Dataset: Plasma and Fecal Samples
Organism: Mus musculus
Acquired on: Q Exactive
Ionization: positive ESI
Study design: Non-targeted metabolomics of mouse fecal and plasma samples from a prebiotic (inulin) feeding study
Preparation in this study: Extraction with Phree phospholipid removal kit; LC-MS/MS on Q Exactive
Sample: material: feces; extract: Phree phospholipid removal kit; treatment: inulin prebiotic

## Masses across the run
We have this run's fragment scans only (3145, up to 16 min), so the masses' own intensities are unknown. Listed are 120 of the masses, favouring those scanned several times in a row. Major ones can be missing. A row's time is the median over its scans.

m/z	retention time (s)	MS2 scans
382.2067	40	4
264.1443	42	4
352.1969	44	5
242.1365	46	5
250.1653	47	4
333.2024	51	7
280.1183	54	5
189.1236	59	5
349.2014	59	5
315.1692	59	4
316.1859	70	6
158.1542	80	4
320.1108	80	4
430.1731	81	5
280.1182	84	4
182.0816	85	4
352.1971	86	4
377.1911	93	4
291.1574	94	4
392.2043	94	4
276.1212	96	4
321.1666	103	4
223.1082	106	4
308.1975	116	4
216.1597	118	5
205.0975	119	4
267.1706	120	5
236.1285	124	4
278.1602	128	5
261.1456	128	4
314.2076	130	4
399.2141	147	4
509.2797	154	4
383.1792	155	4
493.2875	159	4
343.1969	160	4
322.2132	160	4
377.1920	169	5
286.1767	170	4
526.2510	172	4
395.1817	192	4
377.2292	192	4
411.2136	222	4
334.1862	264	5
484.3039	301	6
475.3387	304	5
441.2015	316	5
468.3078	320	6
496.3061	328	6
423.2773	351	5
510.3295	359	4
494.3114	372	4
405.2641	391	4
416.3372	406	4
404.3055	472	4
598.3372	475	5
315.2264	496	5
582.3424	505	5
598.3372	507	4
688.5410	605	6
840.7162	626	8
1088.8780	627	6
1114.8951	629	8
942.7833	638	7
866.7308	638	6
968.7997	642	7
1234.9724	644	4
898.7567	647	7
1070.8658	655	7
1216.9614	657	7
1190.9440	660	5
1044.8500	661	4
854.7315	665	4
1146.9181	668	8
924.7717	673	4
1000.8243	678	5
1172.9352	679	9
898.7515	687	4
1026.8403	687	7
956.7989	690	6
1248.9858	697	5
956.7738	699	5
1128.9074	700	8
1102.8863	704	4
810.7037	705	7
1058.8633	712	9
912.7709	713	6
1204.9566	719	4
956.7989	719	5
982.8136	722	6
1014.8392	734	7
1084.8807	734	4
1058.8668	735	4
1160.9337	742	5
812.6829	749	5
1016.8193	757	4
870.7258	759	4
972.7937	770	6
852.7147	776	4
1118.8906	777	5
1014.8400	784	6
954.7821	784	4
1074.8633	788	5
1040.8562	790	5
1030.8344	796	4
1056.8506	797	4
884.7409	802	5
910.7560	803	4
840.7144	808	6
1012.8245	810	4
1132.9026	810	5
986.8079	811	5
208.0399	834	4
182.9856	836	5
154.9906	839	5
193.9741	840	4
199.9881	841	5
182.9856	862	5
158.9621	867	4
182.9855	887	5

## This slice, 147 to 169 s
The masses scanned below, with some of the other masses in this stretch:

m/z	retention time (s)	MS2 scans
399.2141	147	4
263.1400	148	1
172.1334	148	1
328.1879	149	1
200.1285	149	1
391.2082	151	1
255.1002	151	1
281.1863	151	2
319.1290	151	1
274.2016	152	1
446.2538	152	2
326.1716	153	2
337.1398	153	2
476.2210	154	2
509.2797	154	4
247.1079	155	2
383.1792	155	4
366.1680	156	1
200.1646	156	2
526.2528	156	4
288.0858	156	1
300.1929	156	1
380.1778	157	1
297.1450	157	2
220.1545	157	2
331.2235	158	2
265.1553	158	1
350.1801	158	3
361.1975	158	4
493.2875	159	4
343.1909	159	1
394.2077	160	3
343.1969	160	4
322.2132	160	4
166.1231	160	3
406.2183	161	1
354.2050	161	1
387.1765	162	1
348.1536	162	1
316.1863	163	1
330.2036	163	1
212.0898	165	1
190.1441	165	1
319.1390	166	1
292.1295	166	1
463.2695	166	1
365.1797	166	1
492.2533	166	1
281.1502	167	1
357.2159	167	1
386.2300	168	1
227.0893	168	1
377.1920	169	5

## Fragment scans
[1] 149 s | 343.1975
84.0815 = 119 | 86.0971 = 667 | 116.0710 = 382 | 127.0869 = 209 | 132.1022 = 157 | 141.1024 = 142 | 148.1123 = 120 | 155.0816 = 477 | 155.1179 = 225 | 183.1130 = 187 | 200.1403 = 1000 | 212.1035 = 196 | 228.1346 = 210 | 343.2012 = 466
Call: Ion C15H27N4O5+, likely [M+H]+ of C15H26N4O5; structure open. Confidence 0.84. Likely class: Carboxylic acids and derivatives. A better scan would help confirm this.
Peak formulas, by exact mass:
343.2012 precursor
228.1346 C10H18N3O3+
212.1035 C9H14N3O3+
200.1403 C9H18N3O2+
183.1130 C9H15N2O2+
155.1179 C8H15N2O+
155.0816 C7H11N2O2+
148.1123 C10H14N+
141.1024 C7H13N2O+
132.1022 C6H14NO2+
127.0869 C6H11N2O+
116.0710 C5H10NO2+
86.0971 C5H12N+
84.0815 C5H10N+
Chance of each structure for C15H26N4O5 [M+H]+:
Asn-Ile-Pro, CCC(C)C(NC(=O)C(N)CC(N)=O)C(=O)N1CCCC1C(=O)O, p=22%
Asn-Leu-Pro, CC(C)CC(NC(=O)C(N)CC(N)=O)C(=O)N1CCCC1C(=O)O, p=7%
none of these, p=71%

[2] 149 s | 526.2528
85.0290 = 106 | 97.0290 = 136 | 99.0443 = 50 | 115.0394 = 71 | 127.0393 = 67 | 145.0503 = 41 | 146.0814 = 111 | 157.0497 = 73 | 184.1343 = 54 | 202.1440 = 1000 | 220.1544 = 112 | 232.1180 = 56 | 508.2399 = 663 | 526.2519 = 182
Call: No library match. Formula candidates: C29H34F2N3O4+, score 0.10. Fragments with one fitting formula: 146.0814 C6H12NO3+, 127.0393 C6H7O3+, 115.0394 C5H7O3+, 99.0443 C5H7O2+, 97.0290 C5H5O2+, 85.0290 C4H5O2+.

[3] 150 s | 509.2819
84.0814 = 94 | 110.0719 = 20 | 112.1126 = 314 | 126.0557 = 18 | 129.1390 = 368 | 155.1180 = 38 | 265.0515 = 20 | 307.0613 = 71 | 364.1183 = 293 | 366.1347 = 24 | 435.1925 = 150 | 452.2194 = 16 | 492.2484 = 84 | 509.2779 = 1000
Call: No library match. No confident formula. Fragments with one fitting formula: 129.1390 C7H17N2+, 126.0557 C6H8NO2+, 112.1126 C7H14N+, 84.0814 C5H10N+.

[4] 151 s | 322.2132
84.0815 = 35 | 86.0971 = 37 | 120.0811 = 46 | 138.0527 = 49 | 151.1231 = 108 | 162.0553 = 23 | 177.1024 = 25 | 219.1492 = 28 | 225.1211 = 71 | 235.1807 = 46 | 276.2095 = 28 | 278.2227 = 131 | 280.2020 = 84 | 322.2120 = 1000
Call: Tentative composition C17H28N3O3+. A better scan would help confirm this. Confidence 0.76.
Peak formulas, by exact mass:
322.2120 precursor
280.2020 C15H26N3O2+ (loss of C2H2O)
278.2227 C16H28N3O+ (loss of CO2)
235.1807 C14H23N2O+ (loss of C3H5NO2)
219.1492 C13H19N2O+
177.1024 C10H13N2O+
162.0553 C9H8NO2+
151.1231 C9H15N2+
120.0811 C8H10N+
86.0971 C5H12N+
84.0815 C5H10N+
Chance of each structure for C17H27N3O3 [M+H]+:
CC(=O)NC(CCCCNCCCCc1cccnc1)C(=O)O (in silico), p=12%
none of these, p=88%

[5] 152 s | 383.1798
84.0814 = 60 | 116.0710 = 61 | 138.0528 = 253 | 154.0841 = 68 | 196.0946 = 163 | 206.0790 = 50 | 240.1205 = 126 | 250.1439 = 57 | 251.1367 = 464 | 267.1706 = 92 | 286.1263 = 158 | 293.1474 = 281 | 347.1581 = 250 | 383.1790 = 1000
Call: Ion C16H28N2NaO7+, likely [M+Na]+ of C16H28N2O7; structure open. Confidence 0.87.
Peak formulas, by exact mass:
383.1790 precursor
293.1474 C13H22N2NaO4+ (loss of C3H6O3)
286.1263 C11H21NNaO6+ (loss of C5H7NO)
267.1706 C14H23N2O3+
251.1367 C11H20N2NaO3+
250.1439 C14H20NO3+
240.1205 C10H19NNaO4+
206.0790 C9H13NNaO3+
196.0946 C8H15NNaO3+
154.0841 C6H13NNaO2+
138.0528 C5H9NNaO2+
116.0710 C5H10NO2+
84.0814 C5H10N+

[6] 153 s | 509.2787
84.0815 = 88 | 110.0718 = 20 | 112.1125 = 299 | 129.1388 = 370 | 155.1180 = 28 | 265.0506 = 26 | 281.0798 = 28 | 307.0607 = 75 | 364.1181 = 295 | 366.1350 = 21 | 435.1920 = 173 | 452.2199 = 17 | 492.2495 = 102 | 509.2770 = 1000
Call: Ion C28H37N4O5+, likely [M+H]+ of C28H36N4O5; structure open. A better scan would help confirm this. Confidence 0.70.
Peak formulas, by exact mass:
509.2770 precursor
492.2495 C28H34N3O5+ (loss of NH3)
452.2199 C25H30N3O5+ (loss of C3H7N)
435.1920 C25H27N2O5+ (loss of C3H10N2)
366.1350 C21H20NO5+
364.1181 C21H18NO5+
307.0607 C18H11O5+
155.1180 C8H15N2O+
129.1388 C7H17N2+
112.1125 C7H14N+
110.0718 C5H8N3+
84.0815 C5H10N+

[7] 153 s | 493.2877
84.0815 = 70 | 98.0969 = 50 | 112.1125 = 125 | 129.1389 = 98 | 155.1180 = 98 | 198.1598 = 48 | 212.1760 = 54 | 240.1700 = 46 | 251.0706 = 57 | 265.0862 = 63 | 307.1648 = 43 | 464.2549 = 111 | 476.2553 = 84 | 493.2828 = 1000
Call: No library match. No confident formula. Fragments with one fitting formula: 129.1389 C7H17N2+, 112.1125 C7H14N+, 98.0969 C6H12N+, 84.0815 C5H10N+.

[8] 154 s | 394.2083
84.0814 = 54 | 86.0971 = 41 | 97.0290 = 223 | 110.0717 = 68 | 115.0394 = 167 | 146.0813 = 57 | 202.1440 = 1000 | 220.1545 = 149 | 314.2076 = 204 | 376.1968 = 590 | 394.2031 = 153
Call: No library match. No confident formula. Fragments with one fitting formula: 146.0813 C6H12NO3+, 115.0394 C5H7O3+, 97.0290 C5H5O2+, 84.0814 C5H10N+.

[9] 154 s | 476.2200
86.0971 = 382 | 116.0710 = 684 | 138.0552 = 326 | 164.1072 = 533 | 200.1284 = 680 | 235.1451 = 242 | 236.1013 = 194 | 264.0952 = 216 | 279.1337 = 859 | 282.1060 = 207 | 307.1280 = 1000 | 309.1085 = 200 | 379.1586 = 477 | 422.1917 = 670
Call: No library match. No confident formula. Fragments with one fitting formula: 138.0552 C7H8NO2+, 116.0710 C5H10NO2+, 86.0971 C5H12N+.

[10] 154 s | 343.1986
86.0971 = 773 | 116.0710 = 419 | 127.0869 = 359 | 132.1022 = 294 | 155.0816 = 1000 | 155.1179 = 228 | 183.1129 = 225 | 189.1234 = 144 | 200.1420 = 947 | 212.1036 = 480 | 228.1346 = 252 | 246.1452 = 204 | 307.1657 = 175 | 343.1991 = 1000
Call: Ion C15H27N4O5+, likely [M+H]+ of C15H26N4O5; structure open. A better scan would help confirm this. Confidence 0.72.
Peak formulas, by exact mass:
343.1991 precursor
246.1452 C10H20N3O4+ (loss of C5H7NO)
228.1346 C10H18N3O3+
212.1036 C9H14N3O3+
189.1234 C8H17N2O3+
183.1129 C9H15N2O2+
155.1179 C8H15N2O+
155.0816 C7H11N2O2+
132.1022 C6H14NO2+
127.0869 C6H11N2O+
116.0710 C5H10NO2+
86.0971 C5H12N+
Chance of each structure for C15H26N4O5 [M+H]+:
Asn-Ile-Pro, CCC(C)C(NC(=O)C(N)CC(N)=O)C(=O)N1CCCC1C(=O)O, p=20%
Asn-Leu-Pro, CC(C)CC(NC(=O)C(N)CC(N)=O)C(=O)N1CCCC1C(=O)O, p=6%
none of these, p=74%

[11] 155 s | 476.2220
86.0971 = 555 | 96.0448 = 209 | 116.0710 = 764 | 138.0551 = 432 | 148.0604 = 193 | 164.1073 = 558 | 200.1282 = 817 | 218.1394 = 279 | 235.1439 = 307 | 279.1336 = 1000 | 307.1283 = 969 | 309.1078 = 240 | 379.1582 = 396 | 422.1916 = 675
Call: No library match. No confident formula. Precursor loses 3 H2O to 422.1916. Fragments with one fitting formula: 164.1073 C10H14NO+, 116.0710 C5H10NO2+, 96.0448 C5H6NO+, 86.0971 C5H12N+.

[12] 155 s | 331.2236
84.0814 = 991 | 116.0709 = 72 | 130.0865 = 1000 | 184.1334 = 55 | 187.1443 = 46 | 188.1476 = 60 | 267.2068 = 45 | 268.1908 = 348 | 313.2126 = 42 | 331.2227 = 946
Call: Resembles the [M+H]+ spectrum of Lys-C8:0 (CCCCCCCC(=O)NC(CCCCN)C(=O)O, m/z 273.2173); the precursor differs by +C2H2O2. Formula C16H30N2O5, [M+H]+. The scaffold is a hypothesis.
Peak formulas, by exact mass:
331.2227 precursor
313.2126 C16H29N2O4+ (loss of H2O)
268.1908 C15H26NO3+ (loss of CH5NO2)
184.1334 C10H18NO2+
130.0865 C6H12NO2+
116.0709 C5H10NO2+
84.0814 C5H10N+

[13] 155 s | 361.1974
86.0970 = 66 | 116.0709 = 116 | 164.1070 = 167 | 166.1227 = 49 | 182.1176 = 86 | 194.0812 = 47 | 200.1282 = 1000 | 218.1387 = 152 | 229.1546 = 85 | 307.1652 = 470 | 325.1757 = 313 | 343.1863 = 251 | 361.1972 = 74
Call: Comes out with scan 5, and the two masses fit one molecule, C16H28N2O7, as [M+Na]+ there and [M+H]+ here. So this ion is probably C16H29N2O7+.
Peak formulas, by exact mass:
361.1972 precursor
343.1863 C16H27N2O6+ (loss of H2O)
325.1757 C16H25N2O5+ (loss of 2 H2O)
307.1652 C16H23N2O4+ (loss of 3 H2O)
229.1546 C11H21N2O3+
218.1387 C10H20NO4+
200.1282 C10H18NO3+
194.0812 C10H12NO3+
182.1176 C10H16NO2+
166.1227 C10H16NO+
164.1070 C10H14NO+
116.0709 C5H10NO2+
86.0970 C5H12N+

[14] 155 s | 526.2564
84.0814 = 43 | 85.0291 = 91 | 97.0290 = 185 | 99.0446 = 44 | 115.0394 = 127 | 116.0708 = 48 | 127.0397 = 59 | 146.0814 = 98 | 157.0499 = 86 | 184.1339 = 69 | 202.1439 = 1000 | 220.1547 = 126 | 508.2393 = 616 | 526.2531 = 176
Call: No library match. No confident formula. Fragments with one fitting formula: 146.0814 C6H12NO3+, 127.0397 C6H7O3+, 115.0394 C5H7O3+, 97.0290 C5H5O2+, 85.0291 C4H5O2+.

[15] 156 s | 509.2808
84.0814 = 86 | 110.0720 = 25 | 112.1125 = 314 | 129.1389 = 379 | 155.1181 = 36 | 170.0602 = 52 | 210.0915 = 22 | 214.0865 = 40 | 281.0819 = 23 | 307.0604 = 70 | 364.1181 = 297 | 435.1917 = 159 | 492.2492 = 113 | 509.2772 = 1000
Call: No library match. No confident formula. Fragments with one fitting formula: 129.1389 C7H17N2+, 112.1125 C7H14N+, 84.0814 C5H10N+.

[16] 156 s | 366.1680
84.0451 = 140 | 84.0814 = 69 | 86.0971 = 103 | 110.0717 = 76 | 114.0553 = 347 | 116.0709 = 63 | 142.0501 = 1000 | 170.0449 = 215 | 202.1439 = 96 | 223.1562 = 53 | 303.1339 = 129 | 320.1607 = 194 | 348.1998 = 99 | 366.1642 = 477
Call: Tentative composition C17H24N3O6+. Confidence 0.61.
Peak formulas, by exact mass:
366.1642 precursor
320.1607 C16H22N3O4+ (loss of CH2O2)
303.1339 C16H19N2O4+ (loss of CH5NO2)
202.1439 C10H20NO3+
170.0449 C7H8NO4+
142.0501 C6H8NO3+
116.0709 C5H10NO2+
114.0553 C5H8NO2+
110.0717 C5H8N3+
86.0971 C5H12N+
84.0814 C5H10N+
84.0451 C4H6NO+

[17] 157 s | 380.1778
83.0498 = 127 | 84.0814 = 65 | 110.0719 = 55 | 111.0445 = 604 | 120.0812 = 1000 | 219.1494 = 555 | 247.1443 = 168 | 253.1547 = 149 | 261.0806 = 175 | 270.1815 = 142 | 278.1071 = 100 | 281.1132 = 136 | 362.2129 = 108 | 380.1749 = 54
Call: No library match. No confident formula. Fragments with one fitting formula: 120.0812 C8H10N+, 111.0445 C6H7O2+, 84.0814 C5H10N+, 83.0498 C5H7O+.

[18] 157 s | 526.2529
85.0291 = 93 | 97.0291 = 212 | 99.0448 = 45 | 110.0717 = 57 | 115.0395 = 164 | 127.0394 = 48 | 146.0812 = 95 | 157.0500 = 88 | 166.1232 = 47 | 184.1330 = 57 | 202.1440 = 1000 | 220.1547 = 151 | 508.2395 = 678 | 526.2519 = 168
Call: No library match. No confident formula. Fragments with one fitting formula: 146.0812 C6H12NO3+, 115.0395 C5H7O3+, 97.0291 C5H5O2+, 85.0291 C4H5O2+.

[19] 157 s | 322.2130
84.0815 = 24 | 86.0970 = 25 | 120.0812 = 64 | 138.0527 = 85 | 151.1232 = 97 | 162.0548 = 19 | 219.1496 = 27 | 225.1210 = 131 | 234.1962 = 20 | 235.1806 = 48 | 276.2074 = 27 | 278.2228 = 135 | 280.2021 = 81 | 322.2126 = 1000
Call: Tentative composition C17H28N3O3+. A better scan would help confirm this. Confidence 0.76.
Peak formulas, by exact mass:
322.2126 precursor
280.2021 C15H26N3O2+ (loss of C2H2O)
278.2228 C16H28N3O+ (loss of CO2)
276.2074 C16H26N3O+ (loss of CH2O2)
235.1806 C14H23N2O+ (loss of C3H5NO2)
234.1962 C14H24N3+ (loss of C3H4O3)
219.1496 C13H19N2O+
162.0548 C9H8NO2+
151.1232 C9H15N2+
120.0812 C8H10N+
86.0970 C5H12N+
84.0815 C5H10N+
Chance of each structure for C17H27N3O3 [M+H]+:
CC(=O)NC(CCCCNCCCCc1cccnc1)C(=O)O (in silico), p=12%
none of these, p=88%

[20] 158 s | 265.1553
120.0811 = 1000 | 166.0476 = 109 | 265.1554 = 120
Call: [M+H]+ of C14H20N2O3; a weak lead is Phenylalanylvaline, CC(C)C(NC(=O)C(N)Cc1ccccc1)C(=O)O or something close to it. Confidence 0.64. Likely class: Carboxylic acids and derivatives.
Peak formulas, by exact mass:
265.1554 precursor
120.0811 C8H10N+

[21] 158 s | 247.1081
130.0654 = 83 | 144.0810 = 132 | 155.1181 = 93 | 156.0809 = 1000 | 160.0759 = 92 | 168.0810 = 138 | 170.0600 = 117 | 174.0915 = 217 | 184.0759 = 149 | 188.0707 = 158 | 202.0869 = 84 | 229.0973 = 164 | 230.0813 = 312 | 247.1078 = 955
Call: Ion C13H15N2O3+, likely [M+H]+ of C13H14N2O3; structure open. Confidence 0.93.
Peak formulas, by exact mass:
247.1078 precursor
230.0813 C13H12NO3+ (loss of NH3)
229.0973 C13H13N2O2+ (loss of H2O)
202.0869 C12H12NO2+ (loss of CH3NO)
188.0707 C11H10NO2+ (loss of C2H5NO)
184.0759 C12H10NO+ (loss of CH5NO2)
174.0915 C11H12NO+ (loss of C2H3NO2)
170.0600 C11H8NO+ (loss of C2H7NO2)
168.0810 C12H10N+ (loss of CH5NO3)
160.0759 C10H10NO+ (loss of C3H5NO2)
156.0809 C11H10N+ (loss of C2H5NO3)
144.0810 C10H10N+
130.0654 C9H8N+
Chance of each structure for C13H14N2O3 [M+H]+:
O=C(O)C1Cc2c([nH]c3ccccc23)C(CO)N1, p=43%
2-amino-5-(1H-indol-3-yl)-4-oxopentanoic acid, NC(CC(=O)Cc1c[nH]c2ccccc12)C(=O)O, p=4%
none of these, p=53%

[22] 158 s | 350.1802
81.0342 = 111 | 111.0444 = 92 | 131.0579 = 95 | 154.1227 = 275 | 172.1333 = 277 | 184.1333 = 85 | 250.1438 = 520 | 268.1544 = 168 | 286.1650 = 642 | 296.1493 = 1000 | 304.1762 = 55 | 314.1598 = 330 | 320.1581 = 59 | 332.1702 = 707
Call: Level 4: C15H27NO8 | [M+H]+.
Peak formulas, by exact mass:
332.1702 C15H26NO7+ (loss of H2O)
314.1598 C15H24NO6+ (loss of 2 H2O)
304.1762 C14H26NO6+ (loss of CH2O2)
296.1493 C15H22NO5+ (loss of 3 H2O)
286.1650 C14H24NO5+ (loss of CH2O2 + H2O)
268.1544 C14H22NO4+
250.1438 C14H20NO3+
184.1333 C10H18NO2+
172.1333 C9H18NO2+
154.1227 C9H16NO+
111.0444 C6H7O2+
81.0342 C5H5O+

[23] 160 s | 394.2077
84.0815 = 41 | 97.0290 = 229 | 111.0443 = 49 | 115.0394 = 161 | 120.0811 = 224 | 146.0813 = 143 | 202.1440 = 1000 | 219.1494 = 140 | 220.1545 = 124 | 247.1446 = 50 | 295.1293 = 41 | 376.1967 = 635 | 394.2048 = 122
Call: Level 4: C17H31NO9 | [M+H]+.
Peak formulas, by exact mass:
394.2048 precursor
376.1967 C17H30NO8+ (loss of H2O)
220.1545 C10H22NO4+
202.1440 C10H20NO3+
146.0813 C6H12NO3+
120.0811 C8H10N+
115.0394 C5H7O3+
111.0443 C6H7O2+
97.0290 C5H5O2+
84.0815 C5H10N+

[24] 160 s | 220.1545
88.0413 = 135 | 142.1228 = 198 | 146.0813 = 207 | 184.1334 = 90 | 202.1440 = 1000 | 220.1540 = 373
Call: Composition C10H22NO4+; not identified further. Confidence 1.00.
Peak formulas, by exact mass:
220.1540 precursor
202.1440 C10H20NO3+ (loss of H2O)
184.1334 C10H18NO2+ (loss of 2 H2O)
146.0813 C6H12NO3+ (loss of C4H10O)
142.1228 C8H16NO+ (loss of C2H6O3)

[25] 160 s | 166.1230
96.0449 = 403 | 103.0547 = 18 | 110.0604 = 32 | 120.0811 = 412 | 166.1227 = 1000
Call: Composition C10H16NO+; not identified further. Confidence 0.99.
Peak formulas, by exact mass:
166.1227 precursor
120.0811 C8H10N+ (loss of C2H6O)
110.0604 C6H8NO+ (loss of C4H8)
103.0547 C8H7+
96.0449 C5H6NO+ (loss of C5H10)

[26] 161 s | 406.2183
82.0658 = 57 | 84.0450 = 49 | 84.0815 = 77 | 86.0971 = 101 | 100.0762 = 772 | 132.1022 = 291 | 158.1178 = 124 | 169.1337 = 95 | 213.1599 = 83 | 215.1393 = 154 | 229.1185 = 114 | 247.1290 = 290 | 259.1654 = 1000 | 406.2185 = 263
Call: Ion C17H32N3O8+, likely [M+H]+ of C17H31N3O8; structure open. Confidence 0.92.
Peak formulas, by exact mass:
406.2185 precursor
259.1654 C12H23N2O4+
247.1290 C10H19N2O5+
229.1185 C10H17N2O4+
215.1393 C10H19N2O3+
213.1599 C11H21N2O2+
169.1337 C9H17N2O+
158.1178 C8H16NO2+
132.1022 C6H14NO2+
100.0762 C5H10NO+
86.0971 C5H12N+
84.0815 C5H10N+
84.0450 C4H6NO+
82.0658 C5H8N+

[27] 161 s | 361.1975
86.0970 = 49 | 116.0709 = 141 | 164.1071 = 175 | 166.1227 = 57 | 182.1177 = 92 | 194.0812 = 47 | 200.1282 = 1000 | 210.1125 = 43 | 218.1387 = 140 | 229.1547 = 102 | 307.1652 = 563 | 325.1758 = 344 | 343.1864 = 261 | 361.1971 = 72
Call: Appears at about the same time as scan 5, and together they fit one molecule, C16H28N2O7, as [M+Na]+ there and [M+H]+ here. So this ion is probably C16H29N2O7+.
Peak formulas, by exact mass:
361.1971 precursor
343.1864 C16H27N2O6+ (loss of H2O)
325.1758 C16H25N2O5+ (loss of 2 H2O)
307.1652 C16H23N2O4+ (loss of 3 H2O)
229.1547 C11H21N2O3+
218.1387 C10H20NO4+
210.1125 C11H16NO3+
200.1282 C10H18NO3+
194.0812 C10H12NO3+
182.1177 C10H16NO2+
166.1227 C10H16NO+
164.1071 C10H14NO+
116.0709 C5H10NO2+
86.0970 C5H12N+

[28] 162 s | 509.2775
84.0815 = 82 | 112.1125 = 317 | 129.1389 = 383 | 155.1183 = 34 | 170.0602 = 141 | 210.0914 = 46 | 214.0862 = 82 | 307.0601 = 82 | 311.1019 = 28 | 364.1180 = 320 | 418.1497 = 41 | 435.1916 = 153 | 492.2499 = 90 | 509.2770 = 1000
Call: Ion C28H37N4O5+, likely [M+H]+ of C28H36N4O5; structure open. Confidence 0.95.
Peak formulas, by exact mass:
509.2770 precursor
492.2499 C28H34N3O5+ (loss of NH3)
435.1916 C25H27N2O5+ (loss of C3H10N2)
364.1180 C21H18NO5+
311.1019 C17H15N2O4+
307.0601 C18H11O5+
214.0862 C13H12NO2+
210.0914 C14H12NO+
170.0602 C11H8NO+
155.1183 C8H15N2O+
129.1389 C7H17N2+
112.1125 C7H14N+
84.0815 C5H10N+

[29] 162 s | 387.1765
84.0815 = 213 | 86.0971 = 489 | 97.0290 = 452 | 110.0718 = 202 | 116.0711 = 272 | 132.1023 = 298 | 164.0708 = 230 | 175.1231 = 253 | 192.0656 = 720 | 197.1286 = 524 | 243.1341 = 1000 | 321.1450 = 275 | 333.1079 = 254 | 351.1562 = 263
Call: Tentative composition C17H27N2O8+. Confidence 0.64.
Peak formulas, by exact mass:
351.1562 C17H23N2O6+ (loss of 2 H2O)
321.1450 C16H21N2O5+
243.1341 C11H19N2O4+
197.1286 C10H17N2O2+
192.0656 C10H10NO3+
175.1231 C11H15N2+
164.0708 C9H10NO2+
132.1023 C6H14NO2+
116.0711 C5H10NO2+
97.0290 C5H5O2+
86.0971 C5H12N+
84.0815 C5H10N+

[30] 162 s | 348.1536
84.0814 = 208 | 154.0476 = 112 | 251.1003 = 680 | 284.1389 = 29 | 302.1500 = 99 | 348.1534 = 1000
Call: Ion C15H23N3NaO5+, likely [M+Na]+ of C15H23N3O5; structure open. Confidence 0.97.
Peak formulas, by exact mass:
348.1534 precursor
284.1389 C14H19N3NaO2+ (loss of CH2O2 + H2O)
251.1003 C10H16N2NaO4+ (loss of C5H7NO)
154.0476 C5H9NNaO3+
84.0814 C5H10N+
Chance of each structure for C15H23N3O5 [M+Na]+:
O=C(O)C1CCCN1C(=O)C1CCCN1C(=O)C1CC(O)CN1, p=20%
CC(=O)NC(C)C(=O)N1CCCC1C(=O)N1CCCC1C(=O)O (in silico), p=9%
none of these, p=71%

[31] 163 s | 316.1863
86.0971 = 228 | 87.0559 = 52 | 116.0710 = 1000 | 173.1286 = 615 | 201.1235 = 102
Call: Ion C14H26N3O5+, likely [M+H]+ of C14H25N3O5; structure open. Confidence 0.99. Likely class: Carboxylic acids and derivatives.
Peak formulas, by exact mass:
201.1235 C9H17N2O3+
173.1286 C8H17N2O2+
116.0710 C5H10NO2+
87.0559 C3H7N2O+
86.0971 C5H12N+
Chance of each structure for C14H25N3O5 [M+H]+:
Ser-Ile-Pro, CCC(C)C(NC(=O)C(N)CO)C(=O)N1CCCC1C(=O)O, p=22%
Ser-Leu-Pro, CC(C)CC(NC(=O)C(N)CO)C(=O)N1CCCC1C(=O)O, p=17%
none of these, p=61%

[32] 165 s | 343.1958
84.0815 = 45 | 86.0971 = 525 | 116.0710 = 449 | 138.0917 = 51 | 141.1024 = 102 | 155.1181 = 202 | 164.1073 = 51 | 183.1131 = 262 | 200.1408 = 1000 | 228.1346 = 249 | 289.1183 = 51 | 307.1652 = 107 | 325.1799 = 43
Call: Ion C15H27N4O5+, likely [M+H]+ of C15H26N4O5; structure open. Confidence 0.92.
Peak formulas, by exact mass:
228.1346 C10H18N3O3+
183.1131 C9H15N2O2+
164.1073 C10H14NO+
155.1181 C8H15N2O+
141.1024 C7H13N2O+
138.0917 C8H12NO+
116.0710 C5H10NO2+
86.0971 C5H12N+
84.0815 C5H10N+

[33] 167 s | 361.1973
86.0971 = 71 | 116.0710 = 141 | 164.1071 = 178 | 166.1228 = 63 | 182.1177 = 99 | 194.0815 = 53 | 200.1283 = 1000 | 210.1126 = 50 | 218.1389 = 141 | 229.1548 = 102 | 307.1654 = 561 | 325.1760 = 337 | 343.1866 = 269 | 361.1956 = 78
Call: This mass peaks at the same time as that of scan 5, and together they fit one molecule, C16H28N2O7, as [M+Na]+ there and [M+H]+ here. The ion is then C16H29N2O7+.
Peak formulas, by exact mass:
361.1956 precursor
343.1866 C16H27N2O6+ (loss of H2O)
325.1760 C16H25N2O5+ (loss of 2 H2O)
307.1654 C16H23N2O4+ (loss of 3 H2O)
229.1548 C11H21N2O3+
218.1389 C10H20NO4+
210.1126 C11H16NO3+
200.1283 C10H18NO3+
194.0815 C10H12NO3+
182.1177 C10H16NO2+
166.1228 C10H16NO+
164.1071 C10H14NO+
116.0710 C5H10NO2+
86.0971 C5H12N+

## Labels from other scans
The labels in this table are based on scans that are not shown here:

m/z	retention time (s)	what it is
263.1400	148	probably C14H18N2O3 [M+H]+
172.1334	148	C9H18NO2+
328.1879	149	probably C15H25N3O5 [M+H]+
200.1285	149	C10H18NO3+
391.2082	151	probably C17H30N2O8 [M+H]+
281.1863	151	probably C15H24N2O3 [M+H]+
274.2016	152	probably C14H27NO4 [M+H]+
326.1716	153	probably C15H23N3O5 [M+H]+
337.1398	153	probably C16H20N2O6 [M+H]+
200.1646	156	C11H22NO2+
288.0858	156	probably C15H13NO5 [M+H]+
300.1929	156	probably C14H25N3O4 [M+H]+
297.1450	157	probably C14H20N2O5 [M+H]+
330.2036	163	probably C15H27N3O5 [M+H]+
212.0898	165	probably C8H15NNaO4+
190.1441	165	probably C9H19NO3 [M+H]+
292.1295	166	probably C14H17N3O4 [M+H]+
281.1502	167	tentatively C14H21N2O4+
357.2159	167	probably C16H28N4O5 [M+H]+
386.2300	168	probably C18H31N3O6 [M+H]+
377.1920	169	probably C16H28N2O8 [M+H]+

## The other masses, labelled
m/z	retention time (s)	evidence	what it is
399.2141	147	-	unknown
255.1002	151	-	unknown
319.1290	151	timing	probably [M+H-H2O]+ of the molecule that gives 337.1398 (C16H20N2O6)
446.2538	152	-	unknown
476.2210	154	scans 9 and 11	unknown
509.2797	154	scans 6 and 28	probably C28H36N4O5 [M+H]+
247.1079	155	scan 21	probably C13H14N2O3 [M+H]+
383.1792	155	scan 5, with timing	probably [M+Na]+ of the molecule that gives 361.1975 (C16H28N2O7)
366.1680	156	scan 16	tentatively C17H24N3O6+
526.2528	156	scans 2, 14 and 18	unknown
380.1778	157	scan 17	unknown
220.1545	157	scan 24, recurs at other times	C10H22NO4+ (perhaps background, or a peak's tail)
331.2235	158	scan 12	probably C16H30N2O5 [M+H]+
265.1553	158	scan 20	tentatively Phenylalanylvaline or an isomer, C14H20N2O3 [M+H]+
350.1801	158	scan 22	probably C15H27NO8 [M+H]+
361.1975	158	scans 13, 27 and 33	probably C16H28N2O7 [M+H]+
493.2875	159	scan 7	unknown
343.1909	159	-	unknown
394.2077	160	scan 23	probably C17H31NO9 [M+H]+
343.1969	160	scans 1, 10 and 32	probably C15H26N4O5 [M+H]+
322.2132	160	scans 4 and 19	tentatively C17H28N3O3+
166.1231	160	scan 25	C10H16NO+
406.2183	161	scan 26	probably C17H31N3O8 [M+H]+
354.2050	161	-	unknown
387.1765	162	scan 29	tentatively C17H27N2O8+
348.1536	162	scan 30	probably C15H23N3O5 [M+Na]+
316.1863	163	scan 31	probably C14H25N3O5 [M+H]+
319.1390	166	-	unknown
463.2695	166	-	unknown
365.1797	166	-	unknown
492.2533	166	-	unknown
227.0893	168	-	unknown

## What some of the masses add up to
- At 153 s, 2 masses probably come from one molecule, C16H20N2O6: 337.1398 [M+H]+ and 319.1290 [M+H-H2O]+.
- At 158 s, 2 masses probably come from one molecule, C16H28N2O7: 361.1975 [M+H]+ and 383.1792 [M+Na]+.